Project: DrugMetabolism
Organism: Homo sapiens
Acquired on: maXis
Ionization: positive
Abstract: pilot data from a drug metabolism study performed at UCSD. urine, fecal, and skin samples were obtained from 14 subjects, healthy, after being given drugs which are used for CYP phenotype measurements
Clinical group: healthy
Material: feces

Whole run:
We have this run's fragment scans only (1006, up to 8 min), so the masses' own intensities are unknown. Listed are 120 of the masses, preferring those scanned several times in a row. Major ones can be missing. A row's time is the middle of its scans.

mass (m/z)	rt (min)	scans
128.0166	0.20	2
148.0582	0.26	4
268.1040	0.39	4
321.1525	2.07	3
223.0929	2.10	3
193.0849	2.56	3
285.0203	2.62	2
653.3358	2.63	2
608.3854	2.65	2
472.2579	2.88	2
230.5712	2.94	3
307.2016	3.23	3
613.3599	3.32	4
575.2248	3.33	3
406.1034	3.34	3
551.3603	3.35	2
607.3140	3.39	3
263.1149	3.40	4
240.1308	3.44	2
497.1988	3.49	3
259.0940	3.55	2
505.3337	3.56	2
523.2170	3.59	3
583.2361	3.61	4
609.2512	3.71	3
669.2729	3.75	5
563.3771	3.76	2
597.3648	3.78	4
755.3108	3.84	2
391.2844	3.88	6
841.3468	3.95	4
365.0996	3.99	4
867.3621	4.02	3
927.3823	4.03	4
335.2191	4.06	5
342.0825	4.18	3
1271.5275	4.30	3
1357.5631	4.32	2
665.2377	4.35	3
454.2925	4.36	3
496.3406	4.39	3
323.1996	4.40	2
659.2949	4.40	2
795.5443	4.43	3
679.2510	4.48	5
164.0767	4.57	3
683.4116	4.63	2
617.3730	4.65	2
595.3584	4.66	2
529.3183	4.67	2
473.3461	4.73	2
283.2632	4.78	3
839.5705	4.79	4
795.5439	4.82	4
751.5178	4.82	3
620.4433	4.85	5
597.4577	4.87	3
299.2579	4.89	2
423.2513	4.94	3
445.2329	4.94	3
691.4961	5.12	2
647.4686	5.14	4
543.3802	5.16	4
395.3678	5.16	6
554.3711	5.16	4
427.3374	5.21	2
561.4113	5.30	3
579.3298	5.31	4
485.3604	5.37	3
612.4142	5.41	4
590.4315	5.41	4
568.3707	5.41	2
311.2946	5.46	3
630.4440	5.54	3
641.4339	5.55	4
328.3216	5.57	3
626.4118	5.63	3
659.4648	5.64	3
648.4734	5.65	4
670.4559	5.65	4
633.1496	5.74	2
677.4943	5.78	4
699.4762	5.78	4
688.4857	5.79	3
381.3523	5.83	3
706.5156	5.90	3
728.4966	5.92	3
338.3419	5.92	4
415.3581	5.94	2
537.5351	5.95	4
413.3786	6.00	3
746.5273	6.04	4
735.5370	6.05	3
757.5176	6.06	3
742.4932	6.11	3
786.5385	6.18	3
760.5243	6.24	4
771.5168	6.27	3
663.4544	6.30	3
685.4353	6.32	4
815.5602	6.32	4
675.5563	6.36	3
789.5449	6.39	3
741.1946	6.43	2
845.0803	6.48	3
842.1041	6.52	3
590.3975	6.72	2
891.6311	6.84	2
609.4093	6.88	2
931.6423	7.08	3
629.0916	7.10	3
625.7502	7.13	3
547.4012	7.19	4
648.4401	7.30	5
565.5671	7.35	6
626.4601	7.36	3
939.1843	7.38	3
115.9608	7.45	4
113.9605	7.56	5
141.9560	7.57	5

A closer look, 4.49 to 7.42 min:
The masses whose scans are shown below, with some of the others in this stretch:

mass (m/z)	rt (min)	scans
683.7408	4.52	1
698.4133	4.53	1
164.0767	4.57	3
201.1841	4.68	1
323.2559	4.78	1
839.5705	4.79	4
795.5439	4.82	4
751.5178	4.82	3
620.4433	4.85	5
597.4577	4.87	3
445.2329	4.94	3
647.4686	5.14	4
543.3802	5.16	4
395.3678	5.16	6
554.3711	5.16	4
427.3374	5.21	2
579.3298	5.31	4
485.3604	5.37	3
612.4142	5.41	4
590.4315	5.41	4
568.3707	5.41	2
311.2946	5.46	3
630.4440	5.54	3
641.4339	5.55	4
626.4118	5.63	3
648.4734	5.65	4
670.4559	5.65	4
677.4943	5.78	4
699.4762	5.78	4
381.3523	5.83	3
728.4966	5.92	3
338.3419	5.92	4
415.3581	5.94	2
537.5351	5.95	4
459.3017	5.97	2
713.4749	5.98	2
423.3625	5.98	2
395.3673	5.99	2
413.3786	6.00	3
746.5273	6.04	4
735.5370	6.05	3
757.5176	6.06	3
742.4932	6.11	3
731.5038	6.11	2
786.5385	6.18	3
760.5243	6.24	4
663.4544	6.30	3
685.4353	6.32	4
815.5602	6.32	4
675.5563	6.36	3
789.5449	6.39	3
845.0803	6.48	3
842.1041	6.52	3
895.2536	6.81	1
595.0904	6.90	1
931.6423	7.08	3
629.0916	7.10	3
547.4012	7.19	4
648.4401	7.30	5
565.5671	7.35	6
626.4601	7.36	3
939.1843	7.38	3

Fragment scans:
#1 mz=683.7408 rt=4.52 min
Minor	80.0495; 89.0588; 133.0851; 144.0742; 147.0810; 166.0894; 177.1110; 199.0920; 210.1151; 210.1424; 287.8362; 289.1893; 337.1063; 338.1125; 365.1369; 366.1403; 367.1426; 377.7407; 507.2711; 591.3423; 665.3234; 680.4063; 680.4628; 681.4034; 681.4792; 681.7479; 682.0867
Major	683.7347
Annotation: Small ions: 89.0588 C4H9O2+, 80.0495 C5H6N+. Often a marker: 89.0588 (polyethylene glycol unit); isomers are possible.

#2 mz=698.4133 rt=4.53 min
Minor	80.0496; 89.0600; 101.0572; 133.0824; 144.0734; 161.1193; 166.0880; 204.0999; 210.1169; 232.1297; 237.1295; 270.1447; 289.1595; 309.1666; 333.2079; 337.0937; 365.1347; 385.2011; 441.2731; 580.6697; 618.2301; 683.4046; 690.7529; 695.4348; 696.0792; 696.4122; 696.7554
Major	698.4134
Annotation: Small ions: 89.0600 C4H9O2+, 80.0496 C5H6N+. Often a marker: 89.0600 (polyethylene glycol unit); isomers are possible.

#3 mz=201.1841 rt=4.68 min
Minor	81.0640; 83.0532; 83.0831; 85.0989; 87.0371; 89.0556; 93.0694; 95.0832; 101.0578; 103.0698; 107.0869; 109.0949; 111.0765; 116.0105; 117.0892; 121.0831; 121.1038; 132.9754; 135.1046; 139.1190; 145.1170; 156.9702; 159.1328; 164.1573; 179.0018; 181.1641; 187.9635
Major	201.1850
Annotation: Best ion formula, uncertain: C12H25O2+.

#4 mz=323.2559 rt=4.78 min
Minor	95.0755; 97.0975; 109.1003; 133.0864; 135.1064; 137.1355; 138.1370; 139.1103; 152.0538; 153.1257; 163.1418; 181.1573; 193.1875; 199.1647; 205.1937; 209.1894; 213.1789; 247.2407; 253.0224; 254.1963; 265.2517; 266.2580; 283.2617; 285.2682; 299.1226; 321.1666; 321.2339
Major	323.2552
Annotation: Best ion formula, uncertain: C20H35O3+. This scan alone may not settle the call. (p = 0.70).
Assigned peaks:
- 109.1003 = C8H13+
- 139.1103 = C9H15O+
- 153.1257 = C10H17O+
- 181.1573 = C12H21O+
- 205.1937 = C15H25+
- 209.1894 = C14H25O+
- 247.2407 = C18H31+ (loss of C2H4O3)
- 265.2517 = C18H33O+ (loss of C2H2O2)
- 323.2552 = C20H35O3+ precursor

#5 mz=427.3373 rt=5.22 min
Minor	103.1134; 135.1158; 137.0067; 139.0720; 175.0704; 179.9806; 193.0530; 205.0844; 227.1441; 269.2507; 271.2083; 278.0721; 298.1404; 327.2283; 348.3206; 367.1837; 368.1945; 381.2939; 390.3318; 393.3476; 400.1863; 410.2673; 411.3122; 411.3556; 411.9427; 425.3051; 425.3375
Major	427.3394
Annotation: Mass differences fit H2S to 393.3476, C2H6O to 381.2939.

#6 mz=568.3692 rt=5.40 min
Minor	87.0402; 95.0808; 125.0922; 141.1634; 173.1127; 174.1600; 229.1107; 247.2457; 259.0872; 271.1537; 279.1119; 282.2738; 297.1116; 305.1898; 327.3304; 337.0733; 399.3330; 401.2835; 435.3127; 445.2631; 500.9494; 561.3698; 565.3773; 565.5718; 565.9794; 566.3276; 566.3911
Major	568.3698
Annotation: Small ions: 174.1600 C8H20N3O+, 141.1634 C10H21+.

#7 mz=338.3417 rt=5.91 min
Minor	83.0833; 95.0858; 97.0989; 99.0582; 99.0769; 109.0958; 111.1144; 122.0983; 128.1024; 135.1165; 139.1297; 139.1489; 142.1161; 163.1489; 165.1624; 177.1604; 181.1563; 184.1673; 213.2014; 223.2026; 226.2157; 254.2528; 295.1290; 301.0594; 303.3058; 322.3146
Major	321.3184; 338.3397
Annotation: Best ion formula, uncertain: C22H44NO+.

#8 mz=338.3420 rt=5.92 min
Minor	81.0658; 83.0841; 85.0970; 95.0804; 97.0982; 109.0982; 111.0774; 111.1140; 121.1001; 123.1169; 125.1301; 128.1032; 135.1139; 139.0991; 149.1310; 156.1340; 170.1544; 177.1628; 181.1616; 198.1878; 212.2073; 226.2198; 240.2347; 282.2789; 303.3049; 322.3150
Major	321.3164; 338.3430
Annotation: Tentatively the lipid FA 22:1 amide (C22H43NO, [M+H]+).

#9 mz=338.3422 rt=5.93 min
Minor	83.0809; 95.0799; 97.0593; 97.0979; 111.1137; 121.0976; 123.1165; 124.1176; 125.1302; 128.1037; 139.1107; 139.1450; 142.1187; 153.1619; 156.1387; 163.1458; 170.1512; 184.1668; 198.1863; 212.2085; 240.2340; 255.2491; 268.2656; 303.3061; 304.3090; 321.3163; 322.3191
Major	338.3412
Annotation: Likely the lipid FA 22:1 amide (C22H43NO, [M+H]+). (p = 0.88).
Assigned peaks:
- 123.1165 = C9H15+
- 139.1107 = C9H15O+
- 153.1619 = C11H21+
- 156.1387 = C9H18NO+
- 163.1458 = C12H19+
- 184.1668 = C11H22NO+
- 198.1863 = C12H24NO+
- 303.3061 = C22H39+ (loss of H2O + NH3)
- 321.3163 = C22H41O+ (loss of NH3)
- 338.3412 = C22H44NO+ precursor

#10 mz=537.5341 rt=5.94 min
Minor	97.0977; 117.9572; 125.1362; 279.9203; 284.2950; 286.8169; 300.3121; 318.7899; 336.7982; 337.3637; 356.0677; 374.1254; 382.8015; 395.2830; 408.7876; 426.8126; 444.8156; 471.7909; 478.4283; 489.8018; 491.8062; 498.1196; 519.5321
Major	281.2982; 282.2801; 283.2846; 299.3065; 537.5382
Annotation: [M+H]+ of C34H68N2O2; a weak lead is N-[2-(hexadecanoylamino)ethyl]hexadecanamide, CCCCCCCCCCCCCCCC(=O)NCCNC(=O)CCCCCCCCCCCCCCC or something close to it. This scan alone may not settle the call. (p = 0.62).
Assigned peaks:
- 282.2801 = C18H36NO+
- 284.2950 = C18H38NO+
- 299.3065 = C18H39N2O+
- 537.5382 = C34H69N2O2+ precursor

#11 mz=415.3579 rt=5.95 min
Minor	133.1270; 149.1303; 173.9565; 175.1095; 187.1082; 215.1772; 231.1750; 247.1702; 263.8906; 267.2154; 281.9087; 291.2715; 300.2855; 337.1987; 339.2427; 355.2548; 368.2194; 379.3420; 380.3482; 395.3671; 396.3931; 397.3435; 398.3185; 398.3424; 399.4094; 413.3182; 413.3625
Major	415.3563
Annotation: Best ion formula, uncertain: C28H47O2+.

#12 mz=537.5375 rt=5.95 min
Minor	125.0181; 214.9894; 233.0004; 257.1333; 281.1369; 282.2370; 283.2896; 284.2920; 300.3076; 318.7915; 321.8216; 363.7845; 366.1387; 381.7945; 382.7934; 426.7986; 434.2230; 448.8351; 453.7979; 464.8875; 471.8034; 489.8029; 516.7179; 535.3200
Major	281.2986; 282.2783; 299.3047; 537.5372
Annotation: [M+H]+ of C34H68N2O2; a weak lead is N-[2-(hexadecanoylamino)ethyl]hexadecanamide, CCCCCCCCCCCCCCCC(=O)NCCNC(=O)CCCCCCCCCCCCCCC or something close to it. (p = 0.63). Likely class: Fatty Acyls. This scan alone may not settle the call.
Assigned peaks:
- 282.2783 = C18H36NO+
- 299.3047 = C18H39N2O+
- 537.5372 = C34H69N2O2+ precursor

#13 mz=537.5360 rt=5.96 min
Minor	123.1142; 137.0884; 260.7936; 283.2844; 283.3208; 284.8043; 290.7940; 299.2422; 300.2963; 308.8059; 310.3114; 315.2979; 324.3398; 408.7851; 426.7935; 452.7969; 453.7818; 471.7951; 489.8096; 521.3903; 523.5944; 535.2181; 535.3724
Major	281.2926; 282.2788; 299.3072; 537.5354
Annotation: [M+H]+ of C34H68N2O2; a weak lead is N-[2-(hexadecanoylamino)ethyl]hexadecanamide, CCCCCCCCCCCCCCCC(=O)NCCNC(=O)CCCCCCCCCCCCCCC or something close to it. (p = 0.68).
Assigned peaks:
- 281.2926 = C18H37N2+
- 282.2788 = C18H36NO+
- 299.3072 = C18H39N2O+
- 537.5354 = C34H69N2O2+ precursor

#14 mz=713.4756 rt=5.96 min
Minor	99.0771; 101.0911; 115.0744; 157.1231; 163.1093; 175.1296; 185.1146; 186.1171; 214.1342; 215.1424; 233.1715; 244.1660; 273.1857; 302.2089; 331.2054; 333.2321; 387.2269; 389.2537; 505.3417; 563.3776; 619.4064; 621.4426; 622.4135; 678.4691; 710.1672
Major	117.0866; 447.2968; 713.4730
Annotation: Mass differences fit C3H9NO2 to 622.4135. Small ions: 157.1231 C9H17O2+.

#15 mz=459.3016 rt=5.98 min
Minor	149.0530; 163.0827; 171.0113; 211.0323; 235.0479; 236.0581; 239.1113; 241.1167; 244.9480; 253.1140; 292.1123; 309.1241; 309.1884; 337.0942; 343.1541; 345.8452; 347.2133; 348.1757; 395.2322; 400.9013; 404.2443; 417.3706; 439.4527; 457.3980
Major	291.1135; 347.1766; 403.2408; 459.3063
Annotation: Best ion formula, uncertain: C28H44O3P+. (p = 0.76). Likely class: Benzene and substituted derivatives. This scan alone may not settle the call.
Structure candidates for C28H43O3P [M+H]+, most likely first:
- 0.32 bis(2,4-ditert-butylphenyl) hydrogen phosphite, CC(C)(C)c1ccc(OP(O)Oc2ccc(C(C)(C)C)cc2C(C)(C)C)c(C(C)(C)C)c1
- 0.68 other
Assigned peaks:
- 291.1135 = C16H20O3P+
- 347.1766 = C20H28O3P+
- 403.2408 = C24H36O3P+ (loss of C4H8)

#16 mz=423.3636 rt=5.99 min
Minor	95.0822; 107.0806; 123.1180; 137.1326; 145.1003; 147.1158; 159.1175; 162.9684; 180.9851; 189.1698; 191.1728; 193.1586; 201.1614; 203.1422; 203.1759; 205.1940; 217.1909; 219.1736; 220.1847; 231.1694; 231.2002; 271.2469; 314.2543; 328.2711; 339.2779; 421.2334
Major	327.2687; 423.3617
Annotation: Best ion formula, uncertain: C30H47O+. This scan alone may not settle the call.

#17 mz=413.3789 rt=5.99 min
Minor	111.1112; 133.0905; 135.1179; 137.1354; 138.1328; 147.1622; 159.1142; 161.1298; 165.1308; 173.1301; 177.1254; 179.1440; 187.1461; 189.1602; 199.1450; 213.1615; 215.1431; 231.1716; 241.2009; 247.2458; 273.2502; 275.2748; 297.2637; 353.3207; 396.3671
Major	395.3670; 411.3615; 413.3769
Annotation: Best ion formula, uncertain: C29H49O+. (p = 0.67).
Assigned peaks:
- 135.1179 = C10H15+
- 173.1301 = C13H17+
- 177.1254 = C12H17O+
- 179.1440 = C12H19O+
- 187.1461 = C14H19+
- 213.1615 = C16H21+
- 215.1431 = C15H19O+
- 231.1716 = C16H23O+
- 275.2748 = C20H35+
- 353.3207 = C26H41+ (loss of C3H8O)
- 395.3670 = C29H47+ (loss of H2O)
- 413.3769 = C29H49O+ precursor

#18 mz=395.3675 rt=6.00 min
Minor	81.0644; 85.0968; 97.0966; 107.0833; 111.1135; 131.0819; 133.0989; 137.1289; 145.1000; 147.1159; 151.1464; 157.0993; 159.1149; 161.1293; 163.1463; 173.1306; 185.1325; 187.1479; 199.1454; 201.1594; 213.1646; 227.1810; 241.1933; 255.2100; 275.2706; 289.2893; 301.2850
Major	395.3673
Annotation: Best ion formula, uncertain: C29H47+. (p = 0.88). Likely class: Steroids and steroid derivatives.
Structure candidates, most likely first:
- 0.19 Ikshusterol, CCC(CCC(C)C1CCC2C3C(O)C=C4CC(O)CCC4(C)C3CCC12C)C(C)C as [M+H-2H2O]+
- 0.04 Stigmast-4-ene-3,6-diol, CCC(CCC(C)C1CCC2C3CC(O)C4=CC(O)CCC4(C)C3CCC12C)C(C)C as [M+H-2H2O]+
- 0.04 CCC(CCC(C)C1CCC2C3C=CC4=CC=CCC4(C)C3CCC12C)C(C)C as [M+H]+
- 0.73 other
Assigned peaks:
- 107.0833 = C8H11+
- 133.0989 = C10H13+
- 145.1000 = C11H13+
- 147.1159 = C11H15+
- 151.1464 = C11H19+
- 157.0993 = C12H13+
- 159.1149 = C12H15+
- 163.1463 = C12H19+
- 173.1306 = C13H17+
- 185.1325 = C14H17+
- 187.1479 = C14H19+
- 199.1454 = C15H19+
- 213.1646 = C16H21+
- 241.1933 = C18H25+
- 255.2100 = C19H27+
- 275.2706 = C20H35+
- 289.2893 = C21H37+
- 301.2850 = C22H37+ (loss of C7H10)
- 395.3673 = C29H47+ precursor

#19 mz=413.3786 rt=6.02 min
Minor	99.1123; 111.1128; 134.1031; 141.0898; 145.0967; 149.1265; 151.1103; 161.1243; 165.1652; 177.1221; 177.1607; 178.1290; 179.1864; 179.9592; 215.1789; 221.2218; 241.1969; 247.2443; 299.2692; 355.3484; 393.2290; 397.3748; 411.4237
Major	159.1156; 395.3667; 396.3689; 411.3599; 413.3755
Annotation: Best ion formula, uncertain: C29H49O+.

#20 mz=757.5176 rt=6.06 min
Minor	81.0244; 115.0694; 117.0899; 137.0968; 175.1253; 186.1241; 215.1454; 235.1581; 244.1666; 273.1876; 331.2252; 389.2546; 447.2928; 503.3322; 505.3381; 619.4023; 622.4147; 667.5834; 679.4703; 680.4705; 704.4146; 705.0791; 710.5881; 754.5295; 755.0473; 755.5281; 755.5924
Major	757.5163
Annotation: Mass differences fit C6H6 to 679.4703. Small ions: 137.0968 C9H13O+.

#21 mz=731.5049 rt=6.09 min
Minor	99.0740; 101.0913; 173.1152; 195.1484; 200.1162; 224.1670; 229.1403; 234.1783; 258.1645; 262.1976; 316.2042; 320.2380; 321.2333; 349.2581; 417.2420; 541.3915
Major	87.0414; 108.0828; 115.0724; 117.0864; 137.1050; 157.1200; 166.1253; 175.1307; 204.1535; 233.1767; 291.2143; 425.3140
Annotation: Best ion formula, uncertain: C41H73NaO7P+. This ion alone may not settle the call. Some main peaks are unassigned, so the spectrum may be mixed.

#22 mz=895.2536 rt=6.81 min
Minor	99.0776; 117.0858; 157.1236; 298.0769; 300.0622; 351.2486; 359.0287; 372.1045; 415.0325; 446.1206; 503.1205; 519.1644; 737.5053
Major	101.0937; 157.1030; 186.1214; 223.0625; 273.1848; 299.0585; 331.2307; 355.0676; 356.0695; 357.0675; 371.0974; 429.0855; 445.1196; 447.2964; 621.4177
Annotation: Reads as siloxane background ion. This scan alone may not settle the call. (p = 0.93)

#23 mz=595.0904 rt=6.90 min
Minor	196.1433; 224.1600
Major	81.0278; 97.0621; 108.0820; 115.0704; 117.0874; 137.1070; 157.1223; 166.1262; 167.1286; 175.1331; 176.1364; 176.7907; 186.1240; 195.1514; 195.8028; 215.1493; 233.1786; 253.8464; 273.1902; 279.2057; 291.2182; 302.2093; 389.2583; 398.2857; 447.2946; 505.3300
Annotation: Small ions: 137.1070 C8H13N2+, 108.0820 C7H10N+.

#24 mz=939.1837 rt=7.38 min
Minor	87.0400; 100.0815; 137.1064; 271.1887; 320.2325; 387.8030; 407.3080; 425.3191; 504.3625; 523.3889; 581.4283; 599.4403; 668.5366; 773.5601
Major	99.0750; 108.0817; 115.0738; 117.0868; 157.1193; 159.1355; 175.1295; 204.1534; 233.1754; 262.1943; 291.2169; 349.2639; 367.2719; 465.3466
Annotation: Small ions: 108.0817 C7H10N+.

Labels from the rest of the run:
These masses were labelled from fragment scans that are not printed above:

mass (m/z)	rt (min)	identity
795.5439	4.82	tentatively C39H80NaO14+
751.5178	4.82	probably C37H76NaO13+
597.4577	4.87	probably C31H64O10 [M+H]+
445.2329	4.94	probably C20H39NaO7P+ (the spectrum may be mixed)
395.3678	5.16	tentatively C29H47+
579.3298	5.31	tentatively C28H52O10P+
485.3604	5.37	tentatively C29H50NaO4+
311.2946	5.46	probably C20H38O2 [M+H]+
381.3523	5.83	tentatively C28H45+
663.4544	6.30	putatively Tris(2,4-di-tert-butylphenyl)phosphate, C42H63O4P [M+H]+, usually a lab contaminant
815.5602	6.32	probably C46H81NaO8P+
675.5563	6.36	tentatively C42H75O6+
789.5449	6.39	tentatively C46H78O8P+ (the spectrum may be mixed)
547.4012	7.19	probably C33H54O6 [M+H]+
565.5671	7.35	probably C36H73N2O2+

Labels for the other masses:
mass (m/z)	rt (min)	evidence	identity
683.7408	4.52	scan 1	no label
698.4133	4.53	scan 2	no label
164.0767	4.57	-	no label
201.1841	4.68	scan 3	tentatively C12H25O2+
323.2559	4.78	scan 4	tentatively C20H35O3+
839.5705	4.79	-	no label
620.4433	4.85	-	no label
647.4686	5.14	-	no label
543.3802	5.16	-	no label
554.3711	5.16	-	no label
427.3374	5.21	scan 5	no label
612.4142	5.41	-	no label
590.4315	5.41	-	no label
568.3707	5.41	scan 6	no label
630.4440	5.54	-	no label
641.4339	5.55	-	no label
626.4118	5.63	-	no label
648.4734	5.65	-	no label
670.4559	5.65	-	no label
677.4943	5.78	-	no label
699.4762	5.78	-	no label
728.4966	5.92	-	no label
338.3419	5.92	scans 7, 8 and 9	likely FA 22:1 amide, C22H43NO [M+H]+, usually a lab contaminant
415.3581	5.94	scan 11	tentatively C28H47O2+
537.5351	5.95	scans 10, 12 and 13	tentatively N-[2-(hexadecanoylamino)ethyl]hexadecanamide or an isomer, C34H68N2O2 [M+H]+, usually a lab contaminant
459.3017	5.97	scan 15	tentatively C28H44O3P+
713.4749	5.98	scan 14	no label
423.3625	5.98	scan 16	tentatively C30H47O+
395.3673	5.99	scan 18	tentatively C29H47+
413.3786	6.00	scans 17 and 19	tentatively C29H49O+
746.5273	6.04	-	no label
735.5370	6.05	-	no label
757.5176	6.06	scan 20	no label
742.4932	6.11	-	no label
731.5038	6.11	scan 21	tentatively C41H73NaO7P+ (the spectrum may be mixed)
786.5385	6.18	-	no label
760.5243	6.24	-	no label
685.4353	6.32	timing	probably [M+Na]+ of the molecule that gives 663.4544 (putatively Tris(2,4-di-tert-butylphenyl)phosphate), usually a lab contaminant
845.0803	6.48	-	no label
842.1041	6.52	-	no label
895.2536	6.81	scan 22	probably a siloxane background ion
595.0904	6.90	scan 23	no label
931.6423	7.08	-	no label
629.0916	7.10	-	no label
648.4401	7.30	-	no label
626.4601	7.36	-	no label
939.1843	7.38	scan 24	no label

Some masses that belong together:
- At 6.30 min, 2 masses probably come from one molecule, putatively Tris(2,4-di-tert-butylphenyl)phosphate (C42H63O4P), usually a lab contaminant: 663.4544 [M+H]+ and 685.4353 [M+Na]+.